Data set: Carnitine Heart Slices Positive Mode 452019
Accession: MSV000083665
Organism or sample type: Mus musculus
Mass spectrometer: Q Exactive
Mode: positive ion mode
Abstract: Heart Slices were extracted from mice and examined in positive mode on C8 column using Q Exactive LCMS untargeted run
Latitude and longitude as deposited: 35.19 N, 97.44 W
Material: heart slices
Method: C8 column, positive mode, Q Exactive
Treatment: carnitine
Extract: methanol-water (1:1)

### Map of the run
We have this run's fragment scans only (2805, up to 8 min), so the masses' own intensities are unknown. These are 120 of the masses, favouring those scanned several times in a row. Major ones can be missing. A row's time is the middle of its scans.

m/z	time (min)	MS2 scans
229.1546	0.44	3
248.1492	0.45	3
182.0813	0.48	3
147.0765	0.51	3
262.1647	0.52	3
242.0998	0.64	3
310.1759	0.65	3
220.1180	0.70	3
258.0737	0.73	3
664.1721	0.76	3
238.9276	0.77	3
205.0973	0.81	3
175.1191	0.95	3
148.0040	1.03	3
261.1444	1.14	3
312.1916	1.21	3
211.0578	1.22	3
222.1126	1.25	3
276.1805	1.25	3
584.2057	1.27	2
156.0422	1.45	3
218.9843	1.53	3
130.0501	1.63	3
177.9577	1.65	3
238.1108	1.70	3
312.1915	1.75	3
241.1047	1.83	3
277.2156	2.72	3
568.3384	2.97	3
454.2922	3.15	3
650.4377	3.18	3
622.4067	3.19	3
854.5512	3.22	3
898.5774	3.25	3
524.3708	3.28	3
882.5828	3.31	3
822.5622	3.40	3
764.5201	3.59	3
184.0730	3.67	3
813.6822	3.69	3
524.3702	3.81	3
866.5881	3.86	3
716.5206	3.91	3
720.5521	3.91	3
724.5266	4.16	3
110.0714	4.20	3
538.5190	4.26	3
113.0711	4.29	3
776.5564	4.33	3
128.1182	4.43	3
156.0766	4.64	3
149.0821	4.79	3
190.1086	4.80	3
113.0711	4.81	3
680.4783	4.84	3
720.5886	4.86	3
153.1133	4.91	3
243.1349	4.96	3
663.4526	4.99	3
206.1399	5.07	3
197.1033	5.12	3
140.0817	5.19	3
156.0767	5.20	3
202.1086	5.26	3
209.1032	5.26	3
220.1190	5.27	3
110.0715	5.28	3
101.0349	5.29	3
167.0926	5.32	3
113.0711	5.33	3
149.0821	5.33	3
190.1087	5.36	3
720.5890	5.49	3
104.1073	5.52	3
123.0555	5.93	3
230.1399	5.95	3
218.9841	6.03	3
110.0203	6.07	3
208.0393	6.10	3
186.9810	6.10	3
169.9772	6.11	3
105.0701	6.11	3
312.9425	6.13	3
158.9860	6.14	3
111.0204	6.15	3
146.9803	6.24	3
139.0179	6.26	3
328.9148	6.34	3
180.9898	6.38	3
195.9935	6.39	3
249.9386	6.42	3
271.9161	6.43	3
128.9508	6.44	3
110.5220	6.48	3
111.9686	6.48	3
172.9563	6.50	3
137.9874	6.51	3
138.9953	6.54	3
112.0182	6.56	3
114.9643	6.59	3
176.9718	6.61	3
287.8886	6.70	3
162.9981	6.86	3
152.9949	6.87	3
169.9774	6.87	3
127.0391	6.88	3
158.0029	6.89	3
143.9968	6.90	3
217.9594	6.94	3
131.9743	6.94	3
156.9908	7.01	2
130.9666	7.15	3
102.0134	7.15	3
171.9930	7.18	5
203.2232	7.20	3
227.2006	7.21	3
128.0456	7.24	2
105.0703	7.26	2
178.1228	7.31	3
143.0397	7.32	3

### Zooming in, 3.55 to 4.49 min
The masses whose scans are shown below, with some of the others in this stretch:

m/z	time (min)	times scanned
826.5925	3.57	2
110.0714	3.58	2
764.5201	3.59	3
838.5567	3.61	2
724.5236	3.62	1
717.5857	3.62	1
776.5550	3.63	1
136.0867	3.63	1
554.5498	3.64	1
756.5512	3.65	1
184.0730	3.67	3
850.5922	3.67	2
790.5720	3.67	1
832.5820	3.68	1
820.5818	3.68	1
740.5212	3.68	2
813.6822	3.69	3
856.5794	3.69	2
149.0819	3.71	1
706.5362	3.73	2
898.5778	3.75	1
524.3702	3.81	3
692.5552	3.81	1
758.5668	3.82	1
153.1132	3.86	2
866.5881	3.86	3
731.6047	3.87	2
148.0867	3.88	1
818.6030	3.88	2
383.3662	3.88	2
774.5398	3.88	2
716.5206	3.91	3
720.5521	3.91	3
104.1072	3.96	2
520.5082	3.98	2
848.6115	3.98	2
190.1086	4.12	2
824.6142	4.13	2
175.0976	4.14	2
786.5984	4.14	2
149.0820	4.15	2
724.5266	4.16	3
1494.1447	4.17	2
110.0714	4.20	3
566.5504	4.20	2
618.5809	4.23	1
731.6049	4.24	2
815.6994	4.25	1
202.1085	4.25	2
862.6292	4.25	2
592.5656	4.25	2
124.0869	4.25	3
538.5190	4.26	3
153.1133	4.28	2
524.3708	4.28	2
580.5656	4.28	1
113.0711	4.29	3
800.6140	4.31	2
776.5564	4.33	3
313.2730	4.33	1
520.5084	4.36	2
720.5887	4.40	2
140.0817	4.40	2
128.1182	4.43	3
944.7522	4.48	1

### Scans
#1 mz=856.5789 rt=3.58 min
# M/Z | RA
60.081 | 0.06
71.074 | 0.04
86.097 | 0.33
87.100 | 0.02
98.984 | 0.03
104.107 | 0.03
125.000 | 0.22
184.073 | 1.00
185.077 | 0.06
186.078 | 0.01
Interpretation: Fragments are those of a phosphatidylcholine. Mass fits PC 42:9, C50H82NO8P, as [M+H]+. Sum composition; the individual chains are not resolved.
Fragment ions: m/z 60.081 C3H10N+; m/z 86.097 C5H12N+; m/z 125.000 C2H6O4P+

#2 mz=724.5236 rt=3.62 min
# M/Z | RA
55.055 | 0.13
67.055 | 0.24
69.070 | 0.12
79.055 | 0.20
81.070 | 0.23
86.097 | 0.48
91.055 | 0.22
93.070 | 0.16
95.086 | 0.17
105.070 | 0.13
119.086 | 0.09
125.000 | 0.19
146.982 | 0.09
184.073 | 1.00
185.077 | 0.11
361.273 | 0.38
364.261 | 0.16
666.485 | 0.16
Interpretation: The ion is C41H75NO7P+. Likely class: Glycerophospholipids.
Fragment ions: m/z 55.055 C4H7+; m/z 67.055 C5H7+; m/z 69.070 C5H9+; m/z 79.055 C6H7+; m/z 81.070 C6H9+; m/z 86.097 C5H12N+; m/z 91.055 C7H7+; m/z 93.070 C7H9+; m/z 95.086 C7H11+; m/z 105.070 C8H9+; m/z 119.086 C9H11+; m/z 125.000 C2H6O4P+; m/z 361.273 C23H37O3+; m/z 364.261 C18H39NO4P+; m/z 666.485 C38H69NO6P+ (C3H6O lost)

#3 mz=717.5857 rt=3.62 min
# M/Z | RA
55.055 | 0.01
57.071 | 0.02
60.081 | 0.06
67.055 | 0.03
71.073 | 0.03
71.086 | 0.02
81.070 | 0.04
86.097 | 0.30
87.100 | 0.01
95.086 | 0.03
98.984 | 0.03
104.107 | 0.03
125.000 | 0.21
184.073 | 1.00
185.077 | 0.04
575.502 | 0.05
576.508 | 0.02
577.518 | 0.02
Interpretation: SM 35:1;O2, C40H81N2O6P, [M+H]+; sphingomyelin by its class-specific fragments.
Fragment ions: m/z 60.081 C3H10N+; m/z 86.097 C5H12N+; m/z 125.000 C2H6O4P+

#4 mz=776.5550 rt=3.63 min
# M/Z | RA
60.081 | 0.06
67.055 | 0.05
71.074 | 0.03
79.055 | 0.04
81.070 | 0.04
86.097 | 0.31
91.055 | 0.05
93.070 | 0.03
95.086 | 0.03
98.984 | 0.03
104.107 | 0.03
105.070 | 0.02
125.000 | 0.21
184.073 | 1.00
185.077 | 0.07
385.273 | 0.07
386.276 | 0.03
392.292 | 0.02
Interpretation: The ion is C45H79NO7P+. Likely class: Glycerophospholipids.
Fragment ions: m/z 60.081 C3H10N+; m/z 67.055 C5H7+; m/z 86.097 C5H12N+; m/z 91.055 C7H7+; m/z 125.000 C2H6O4P+

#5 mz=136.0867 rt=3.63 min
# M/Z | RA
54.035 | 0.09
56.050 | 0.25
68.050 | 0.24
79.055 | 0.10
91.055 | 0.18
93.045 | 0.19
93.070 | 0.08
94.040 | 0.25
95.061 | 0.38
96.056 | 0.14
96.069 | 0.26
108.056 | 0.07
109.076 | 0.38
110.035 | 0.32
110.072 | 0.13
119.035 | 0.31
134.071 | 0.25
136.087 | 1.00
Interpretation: The ion is C7H10N3+.
Fragment ions: m/z 54.035 C3H4N+ (C4H6N2 lost); m/z 56.050 C3H6N+ (C4H4N2 lost); m/z 68.050 C4H6N+ (C3H4N2 lost); m/z 79.055 C6H7+ (CH3N3 lost); m/z 93.045 C5H5N2+ (C2H5N lost); m/z 94.040 C4H4N3+ (C3H6 lost); m/z 95.061 C5H7N2+ (C2H3N lost); m/z 96.056 C4H6N3+ (C3H4 lost); m/z 108.056 C5H6N3+ (C2H4 lost); m/z 109.076 C6H9N2+ (HCN lost); m/z 110.072 C5H8N3+ (C2H2 lost); m/z 136.087 C7H10N3+ (precursor)

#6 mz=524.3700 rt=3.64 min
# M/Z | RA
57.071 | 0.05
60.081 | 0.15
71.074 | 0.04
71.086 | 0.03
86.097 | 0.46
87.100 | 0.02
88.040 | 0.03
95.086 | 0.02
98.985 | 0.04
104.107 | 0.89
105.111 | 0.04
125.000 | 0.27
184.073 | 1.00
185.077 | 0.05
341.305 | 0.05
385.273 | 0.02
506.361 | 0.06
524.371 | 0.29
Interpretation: LPC 18:0, C26H54NO7P, [M+H]+; lysophosphatidylcholine by its class-specific fragments.
Fragment ions: m/z 57.071 C4H9+; m/z 60.081 C3H10N+; m/z 86.097 C5H12N+; m/z 98.985 H4O4P+; m/z 104.107 C5H14NO+; m/z 125.000 C2H6O4P+; m/z 341.305 C21H41O3+; m/z 506.361 C26H53NO6P+ (H2O lost); m/z 524.371 C26H55NO7P+ (precursor)

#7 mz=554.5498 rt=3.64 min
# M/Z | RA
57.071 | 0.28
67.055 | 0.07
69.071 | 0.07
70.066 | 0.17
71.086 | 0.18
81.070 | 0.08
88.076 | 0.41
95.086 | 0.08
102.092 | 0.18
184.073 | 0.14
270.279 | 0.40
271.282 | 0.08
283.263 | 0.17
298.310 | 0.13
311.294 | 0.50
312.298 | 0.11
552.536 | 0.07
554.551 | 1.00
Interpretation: The ion is C35H72NO3+.
Fragment ions: m/z 57.071 C4H9+; m/z 67.055 C5H7+; m/z 69.071 C5H9+; m/z 71.086 C5H11+; m/z 81.070 C6H9+; m/z 95.086 C7H11+; m/z 270.279 C17H36NO+; m/z 283.263 C18H35O2+; m/z 298.310 C19H40NO+; m/z 311.294 C20H39O2+; m/z 554.551 C35H72NO3+ (precursor)

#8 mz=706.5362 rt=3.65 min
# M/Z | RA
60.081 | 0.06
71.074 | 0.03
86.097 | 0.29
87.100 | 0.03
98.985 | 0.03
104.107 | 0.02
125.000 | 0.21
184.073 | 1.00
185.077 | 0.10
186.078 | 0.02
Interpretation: Level 3: PC 30:0 | C38H76NO8P | [M+H]+. Sum composition; the individual chains are not resolved.
Fragment ions: m/z 60.081 C3H10N+; m/z 86.097 C5H12N+; m/z 125.000 C2H6O4P+

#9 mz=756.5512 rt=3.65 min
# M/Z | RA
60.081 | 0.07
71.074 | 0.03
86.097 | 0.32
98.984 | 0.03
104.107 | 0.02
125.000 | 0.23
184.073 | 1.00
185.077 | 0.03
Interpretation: Lipid: PC 34:3 (C42H78NO8P, [M+H]+). Sum composition; the individual chains are not resolved.
Fragment ions: m/z 60.081 C3H10N+; m/z 86.097 C5H12N+; m/z 125.000 C2H6O4P+

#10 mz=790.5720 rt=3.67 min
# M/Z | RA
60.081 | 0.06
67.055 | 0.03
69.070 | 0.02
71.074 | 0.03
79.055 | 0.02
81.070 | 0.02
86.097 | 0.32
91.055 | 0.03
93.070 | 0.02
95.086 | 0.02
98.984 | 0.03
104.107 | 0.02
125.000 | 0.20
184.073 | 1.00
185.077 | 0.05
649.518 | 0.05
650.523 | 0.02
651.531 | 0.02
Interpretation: ether phosphatidylcholine; PC O-38:7; C46H80NO7P; [M+H]+. Sum composition; the individual chains are not resolved.
Fragment ions: m/z 60.081 C3H10N+; m/z 86.097 C5H12N+; m/z 125.000 C2H6O4P+

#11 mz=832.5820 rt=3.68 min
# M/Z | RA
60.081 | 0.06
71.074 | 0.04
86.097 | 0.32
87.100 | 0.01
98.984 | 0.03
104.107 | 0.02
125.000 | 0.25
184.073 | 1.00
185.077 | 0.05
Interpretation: Lipid: PC 40:7 (C48H82NO8P, [M+H]+). Sum composition; the individual chains are not resolved.
Fragment ions: m/z 60.081 C3H10N+; m/z 86.097 C5H12N+; m/z 125.000 C2H6O4P+

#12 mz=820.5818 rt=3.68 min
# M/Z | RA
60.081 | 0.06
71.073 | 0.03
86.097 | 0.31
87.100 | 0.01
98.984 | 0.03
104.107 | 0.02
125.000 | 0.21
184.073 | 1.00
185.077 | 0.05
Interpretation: The ion is C47H83NO8P+. Likely class: Glycerophospholipids.
Fragment ions: m/z 60.081 C3H10N+; m/z 86.097 C5H12N+; m/z 125.000 C2H6O4P+

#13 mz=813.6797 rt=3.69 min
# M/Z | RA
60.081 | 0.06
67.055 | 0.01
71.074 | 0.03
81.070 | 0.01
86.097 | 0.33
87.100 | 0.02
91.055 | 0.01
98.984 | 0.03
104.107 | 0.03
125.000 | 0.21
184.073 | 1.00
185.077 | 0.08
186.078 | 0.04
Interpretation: sphingomyelin; SM 42:2;O2; C47H93N2O6P; [M+H]+. Sum composition; the individual chains are not resolved.
Fragment ions: m/z 60.081 C3H10N+; m/z 86.097 C5H12N+; m/z 125.000 C2H6O4P+

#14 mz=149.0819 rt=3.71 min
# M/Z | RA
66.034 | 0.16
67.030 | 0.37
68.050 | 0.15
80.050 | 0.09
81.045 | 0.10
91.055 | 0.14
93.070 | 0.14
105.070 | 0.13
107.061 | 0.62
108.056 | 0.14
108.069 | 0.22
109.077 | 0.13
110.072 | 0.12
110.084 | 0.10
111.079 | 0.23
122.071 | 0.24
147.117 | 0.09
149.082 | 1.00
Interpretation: The ion is C7H9N4+.
Fragment ions: m/z 66.034 C4H4N+ (C3H5N3 lost); m/z 67.030 C3H3N2+ (C4H6N2 lost); m/z 68.050 C4H6N+ (C3H3N3 lost); m/z 80.050 C5H6N+ (C2H3N3 lost); m/z 81.045 C4H5N2+ (C3H4N2 lost); m/z 107.061 C6H7N2+ (CH2N2 lost); m/z 108.056 C5H6N3+ (C2H3N lost); m/z 108.069 C6H8N2+•; m/z 109.077 C6H9N2+ (CN2 lost); m/z 110.072 C5H8N3+ (C2HN lost); m/z 122.071 C6H8N3+ (HCN lost); m/z 149.082 C7H9N4+ (precursor)

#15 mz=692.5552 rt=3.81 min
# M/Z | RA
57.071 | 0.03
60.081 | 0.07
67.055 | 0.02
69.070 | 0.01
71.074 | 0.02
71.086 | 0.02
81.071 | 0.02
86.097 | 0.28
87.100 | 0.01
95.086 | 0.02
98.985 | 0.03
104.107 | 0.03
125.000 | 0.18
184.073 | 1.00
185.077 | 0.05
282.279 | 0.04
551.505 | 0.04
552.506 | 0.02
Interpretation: Level 3: PC O-30:0 | C38H78NO7P | [M+H]+.
Fragment ions: m/z 60.081 C3H10N+; m/z 86.097 C5H12N+; m/z 125.000 C2H6O4P+; m/z 282.279 C18H36NO+

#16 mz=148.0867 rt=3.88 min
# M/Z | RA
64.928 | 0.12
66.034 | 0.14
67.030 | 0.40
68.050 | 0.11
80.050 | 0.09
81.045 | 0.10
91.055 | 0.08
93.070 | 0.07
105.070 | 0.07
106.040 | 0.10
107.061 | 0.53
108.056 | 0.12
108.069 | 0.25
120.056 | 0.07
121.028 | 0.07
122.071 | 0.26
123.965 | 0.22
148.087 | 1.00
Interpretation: The ion is C8H10N3+.
Fragment ions: m/z 66.034 C4H4N+ (C4H6N2 lost); m/z 67.030 C3H3N2+ (C5H7N lost); m/z 68.050 C4H6N+ (C4H4N2 lost); m/z 80.050 C5H6N+ (C3H4N2 lost); m/z 81.045 C4H5N2+ (C4H5N lost); m/z 91.055 C7H7+ (CH3N3 lost); m/z 93.070 C7H9+ (CHN3 lost); m/z 106.040 C5H4N3+ (C3H6 lost); m/z 107.061 C6H7N2+ (C2H3N lost); m/z 108.056 C5H6N3+ (C3H4 lost); m/z 108.069 C6H8N2+•; m/z 120.056 C6H6N3+ (C2H4 lost); m/z 122.071 C6H8N3+ (C2H2 lost); m/z 148.087 C8H10N3+ (precursor)

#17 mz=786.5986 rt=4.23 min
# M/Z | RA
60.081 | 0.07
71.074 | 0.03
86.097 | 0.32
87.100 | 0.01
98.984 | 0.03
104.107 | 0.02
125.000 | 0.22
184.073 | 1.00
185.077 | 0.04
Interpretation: Fragments are those of a phosphatidylcholine. Mass fits PC 36:2, C44H84NO8P, as [M+H]+.
Fragment ions: m/z 60.081 C3H10N+; m/z 86.097 C5H12N+; m/z 125.000 C2H6O4P+

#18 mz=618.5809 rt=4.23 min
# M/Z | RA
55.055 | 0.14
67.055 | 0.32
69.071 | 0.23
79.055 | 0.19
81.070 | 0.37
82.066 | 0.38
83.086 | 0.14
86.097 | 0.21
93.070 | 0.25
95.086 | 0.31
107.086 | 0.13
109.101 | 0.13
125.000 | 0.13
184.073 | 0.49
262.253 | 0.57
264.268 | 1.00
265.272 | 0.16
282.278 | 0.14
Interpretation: Cer 40:3;O2, C40H75NO3, [M+H]+; ceramide by its class-specific fragments.
Fragment ions: m/z 55.055 C4H7+; m/z 67.055 C5H7+; m/z 69.071 C5H9+; m/z 79.055 C6H7+; m/z 81.070 C6H9+; m/z 82.066 C5H8N+; m/z 83.086 C6H11+; m/z 93.070 C7H9+; m/z 95.086 C7H11+; m/z 107.086 C8H11+; m/z 109.101 C8H13+; m/z 262.253 C18H32N+; m/z 264.268 C18H34N+

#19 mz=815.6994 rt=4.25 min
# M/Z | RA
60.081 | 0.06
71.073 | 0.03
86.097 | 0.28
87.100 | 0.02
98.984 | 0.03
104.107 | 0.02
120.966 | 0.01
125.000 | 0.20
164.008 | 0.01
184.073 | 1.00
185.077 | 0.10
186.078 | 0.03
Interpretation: SM 42:1;O2, C47H95N2O6P, [M+H]+; sphingomyelin by its class-specific fragments.
Fragment ions: m/z 60.081 C3H10N+; m/z 86.097 C5H12N+; m/z 125.000 C2H6O4P+

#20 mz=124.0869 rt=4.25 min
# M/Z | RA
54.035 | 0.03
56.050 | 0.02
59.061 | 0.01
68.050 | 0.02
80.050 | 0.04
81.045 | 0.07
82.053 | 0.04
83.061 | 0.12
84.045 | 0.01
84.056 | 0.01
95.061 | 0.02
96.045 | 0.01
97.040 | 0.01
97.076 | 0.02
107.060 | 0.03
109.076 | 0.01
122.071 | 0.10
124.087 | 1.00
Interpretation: The ion is C6H10N3+.
Fragment ions: m/z 54.035 C3H4N+ (C3H6N2 lost); m/z 56.050 C3H6N+ (C3H4N2 lost); m/z 59.061 C2H7N2+ (C4H3N lost); m/z 68.050 C4H6N+ (C2H4N2 lost); m/z 80.050 C5H6N+ (CH4N2 lost); m/z 81.045 C4H5N2+ (C2H5N lost); m/z 83.061 C4H7N2+ (C2H3N lost); m/z 95.061 C5H7N2+ (CH3N lost); m/z 97.076 C5H9N2+ (HCN lost); m/z 107.060 C6H7N2+ (NH3 lost); m/z 124.087 C6H10N3+ (precursor)

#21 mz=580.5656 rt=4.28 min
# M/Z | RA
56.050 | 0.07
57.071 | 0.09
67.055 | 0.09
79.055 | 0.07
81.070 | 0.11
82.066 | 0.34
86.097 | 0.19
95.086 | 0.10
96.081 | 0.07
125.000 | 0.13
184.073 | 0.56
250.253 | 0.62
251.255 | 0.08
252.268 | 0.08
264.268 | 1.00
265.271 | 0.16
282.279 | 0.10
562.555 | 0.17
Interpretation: Fragments are those of a ceramide. Mass fits Cer 37:1;O2, C37H73NO3, as [M+H]+.
Fragment ions: m/z 56.050 C3H6N+; m/z 57.071 C4H9+; m/z 67.055 C5H7+; m/z 79.055 C6H7+; m/z 81.070 C6H9+; m/z 82.066 C5H8N+; m/z 95.086 C7H11+; m/z 96.081 C6H10N+; m/z 250.253 C17H32N+; m/z 252.268 C17H34N+; m/z 264.268 C18H34N+; m/z 282.279 C18H36NO+; m/z 562.555 C37H72NO2+ (H2O lost)

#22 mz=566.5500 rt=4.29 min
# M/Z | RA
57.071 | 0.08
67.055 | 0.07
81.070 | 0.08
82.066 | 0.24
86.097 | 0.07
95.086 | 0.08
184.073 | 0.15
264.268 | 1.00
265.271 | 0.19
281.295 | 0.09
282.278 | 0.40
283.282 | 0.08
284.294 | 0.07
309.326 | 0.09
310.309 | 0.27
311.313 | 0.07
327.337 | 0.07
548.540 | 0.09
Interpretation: Cer 18:1;O2/18:0, C36H71NO3, [M+H]+; ceramide by its class-specific fragments.
Fragment ions: m/z 57.071 C4H9+; m/z 67.055 C5H7+; m/z 81.070 C6H9+; m/z 82.066 C5H8N+; m/z 95.086 C7H11+; m/z 264.268 C18H34N+; m/z 548.540 C36H70NO2+ (H2O lost)

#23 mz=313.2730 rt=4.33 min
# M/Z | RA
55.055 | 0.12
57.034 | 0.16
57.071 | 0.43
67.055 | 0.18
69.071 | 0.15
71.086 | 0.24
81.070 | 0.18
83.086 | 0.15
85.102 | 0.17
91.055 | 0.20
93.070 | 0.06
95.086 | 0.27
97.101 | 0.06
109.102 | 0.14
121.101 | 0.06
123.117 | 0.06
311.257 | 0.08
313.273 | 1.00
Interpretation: The ion is C19H37O3+. Likely class: Glycerolipids.
Fragment ions: m/z 55.055 C4H7+; m/z 57.034 C3H5O+; m/z 57.071 C4H9+; m/z 67.055 C5H7+; m/z 69.071 C5H9+; m/z 71.086 C5H11+; m/z 81.070 C6H9+; m/z 83.086 C6H11+; m/z 85.102 C6H13+; m/z 91.055 C7H7+; m/z 93.070 C7H9+; m/z 95.086 C7H11+; m/z 97.101 C7H13+; m/z 109.102 C8H13+; m/z 121.101 C9H13+; m/z 123.117 C9H15+; m/z 313.273 C19H37O3+ (precursor)

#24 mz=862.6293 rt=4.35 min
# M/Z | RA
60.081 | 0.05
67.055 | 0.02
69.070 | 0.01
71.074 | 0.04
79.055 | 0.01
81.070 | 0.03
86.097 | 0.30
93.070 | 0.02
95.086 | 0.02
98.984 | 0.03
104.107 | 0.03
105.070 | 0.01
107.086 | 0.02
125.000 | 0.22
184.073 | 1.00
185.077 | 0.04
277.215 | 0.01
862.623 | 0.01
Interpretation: phosphatidylcholine; PC 42:6; C50H88NO8P; [M+H]+.
Fragment ions: m/z 60.081 C3H10N+; m/z 86.097 C5H12N+; m/z 125.000 C2H6O4P+

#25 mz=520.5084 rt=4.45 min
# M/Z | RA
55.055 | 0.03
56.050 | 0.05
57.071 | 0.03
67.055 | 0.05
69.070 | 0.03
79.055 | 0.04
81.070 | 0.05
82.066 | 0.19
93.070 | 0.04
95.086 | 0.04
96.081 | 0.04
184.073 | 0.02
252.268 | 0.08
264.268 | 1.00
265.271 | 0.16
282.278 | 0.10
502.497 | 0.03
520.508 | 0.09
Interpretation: [M+H-H2O]+ of Cer 18:1;O2/16:0, C34H67NO3 (rule-based lipid annotation). Double-bond positions are not determined.
Fragment ions: m/z 56.050 C3H6N+; m/z 67.055 C5H7+; m/z 81.070 C6H9+; m/z 82.066 C5H8N+; m/z 252.268 C17H34N+; m/z 264.268 C18H34N+; m/z 520.508 C34H66NO2+ (precursor)

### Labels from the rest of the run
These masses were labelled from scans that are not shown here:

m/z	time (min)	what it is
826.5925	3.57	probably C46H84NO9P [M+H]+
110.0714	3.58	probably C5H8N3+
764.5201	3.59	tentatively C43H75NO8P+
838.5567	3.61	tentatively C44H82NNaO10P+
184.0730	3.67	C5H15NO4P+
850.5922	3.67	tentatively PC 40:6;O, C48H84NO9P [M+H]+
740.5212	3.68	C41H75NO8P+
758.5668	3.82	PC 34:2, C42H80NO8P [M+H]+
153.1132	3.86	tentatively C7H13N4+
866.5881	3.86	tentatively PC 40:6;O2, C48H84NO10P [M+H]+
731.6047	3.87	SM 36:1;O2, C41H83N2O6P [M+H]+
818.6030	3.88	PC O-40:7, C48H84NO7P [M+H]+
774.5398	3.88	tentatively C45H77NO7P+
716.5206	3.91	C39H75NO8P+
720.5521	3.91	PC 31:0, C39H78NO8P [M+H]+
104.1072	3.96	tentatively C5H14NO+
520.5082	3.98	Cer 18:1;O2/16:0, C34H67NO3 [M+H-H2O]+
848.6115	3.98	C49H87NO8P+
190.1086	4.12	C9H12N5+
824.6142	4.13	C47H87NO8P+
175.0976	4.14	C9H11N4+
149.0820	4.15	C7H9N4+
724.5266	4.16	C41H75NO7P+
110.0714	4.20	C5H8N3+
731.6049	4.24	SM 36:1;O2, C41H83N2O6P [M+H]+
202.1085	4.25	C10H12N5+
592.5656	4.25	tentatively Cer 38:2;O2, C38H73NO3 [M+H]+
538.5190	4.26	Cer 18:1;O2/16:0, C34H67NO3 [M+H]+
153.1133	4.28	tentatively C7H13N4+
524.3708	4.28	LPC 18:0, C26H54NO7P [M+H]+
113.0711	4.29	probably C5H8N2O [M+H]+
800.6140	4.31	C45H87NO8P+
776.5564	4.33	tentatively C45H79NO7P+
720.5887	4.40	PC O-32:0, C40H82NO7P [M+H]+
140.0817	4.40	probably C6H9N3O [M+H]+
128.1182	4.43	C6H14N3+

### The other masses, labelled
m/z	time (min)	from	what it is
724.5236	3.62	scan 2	C41H75NO7P+
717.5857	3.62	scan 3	SM 35:1;O2, C40H81N2O6P [M+H]+
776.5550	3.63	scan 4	C45H79NO7P+
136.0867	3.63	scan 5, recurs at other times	C7H10N3+ (perhaps background, or a peak's tail)
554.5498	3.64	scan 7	C35H72NO3+
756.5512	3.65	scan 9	PC 34:3, C42H78NO8P [M+H]+
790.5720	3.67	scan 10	PC O-38:7, C46H80NO7P [M+H]+
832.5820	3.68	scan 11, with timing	PC 40:7, C48H82NO8P [M+H]+, though it may just be [M+H-H2O]+ of the molecule that gives 850.5922 (tentatively PC 40:6;O)
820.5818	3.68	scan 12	C47H83NO8P+
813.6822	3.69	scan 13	SM 42:2;O2, C47H93N2O6P [M+H]+
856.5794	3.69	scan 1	PC 42:9, C50H82NO8P [M+H]+
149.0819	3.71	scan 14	C7H9N4+
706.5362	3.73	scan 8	PC 30:0, C38H76NO8P [M+H]+
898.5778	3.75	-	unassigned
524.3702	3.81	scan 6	LPC 18:0, C26H54NO7P [M+H]+
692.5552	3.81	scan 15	PC O-30:0, C38H78NO7P [M+H]+
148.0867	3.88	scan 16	C8H10N3+
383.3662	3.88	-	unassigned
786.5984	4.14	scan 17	PC 36:2, C44H84NO8P [M+H]+
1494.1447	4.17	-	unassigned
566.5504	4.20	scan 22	Cer 18:1;O2/18:0, C36H71NO3 [M+H]+
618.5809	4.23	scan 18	Cer 40:3;O2, C40H75NO3 [M+H]+
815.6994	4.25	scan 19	SM 42:1;O2, C47H95N2O6P [M+H]+
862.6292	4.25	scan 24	PC 42:6, C50H88NO8P [M+H]+
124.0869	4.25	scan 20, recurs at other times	C6H10N3+ (perhaps background, or a peak's tail)
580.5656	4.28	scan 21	Cer 37:1;O2, C37H73NO3 [M+H]+
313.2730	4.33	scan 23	C19H37O3+
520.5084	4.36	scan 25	Cer 18:1;O2/16:0, C34H67NO3 [M+H-H2O]+
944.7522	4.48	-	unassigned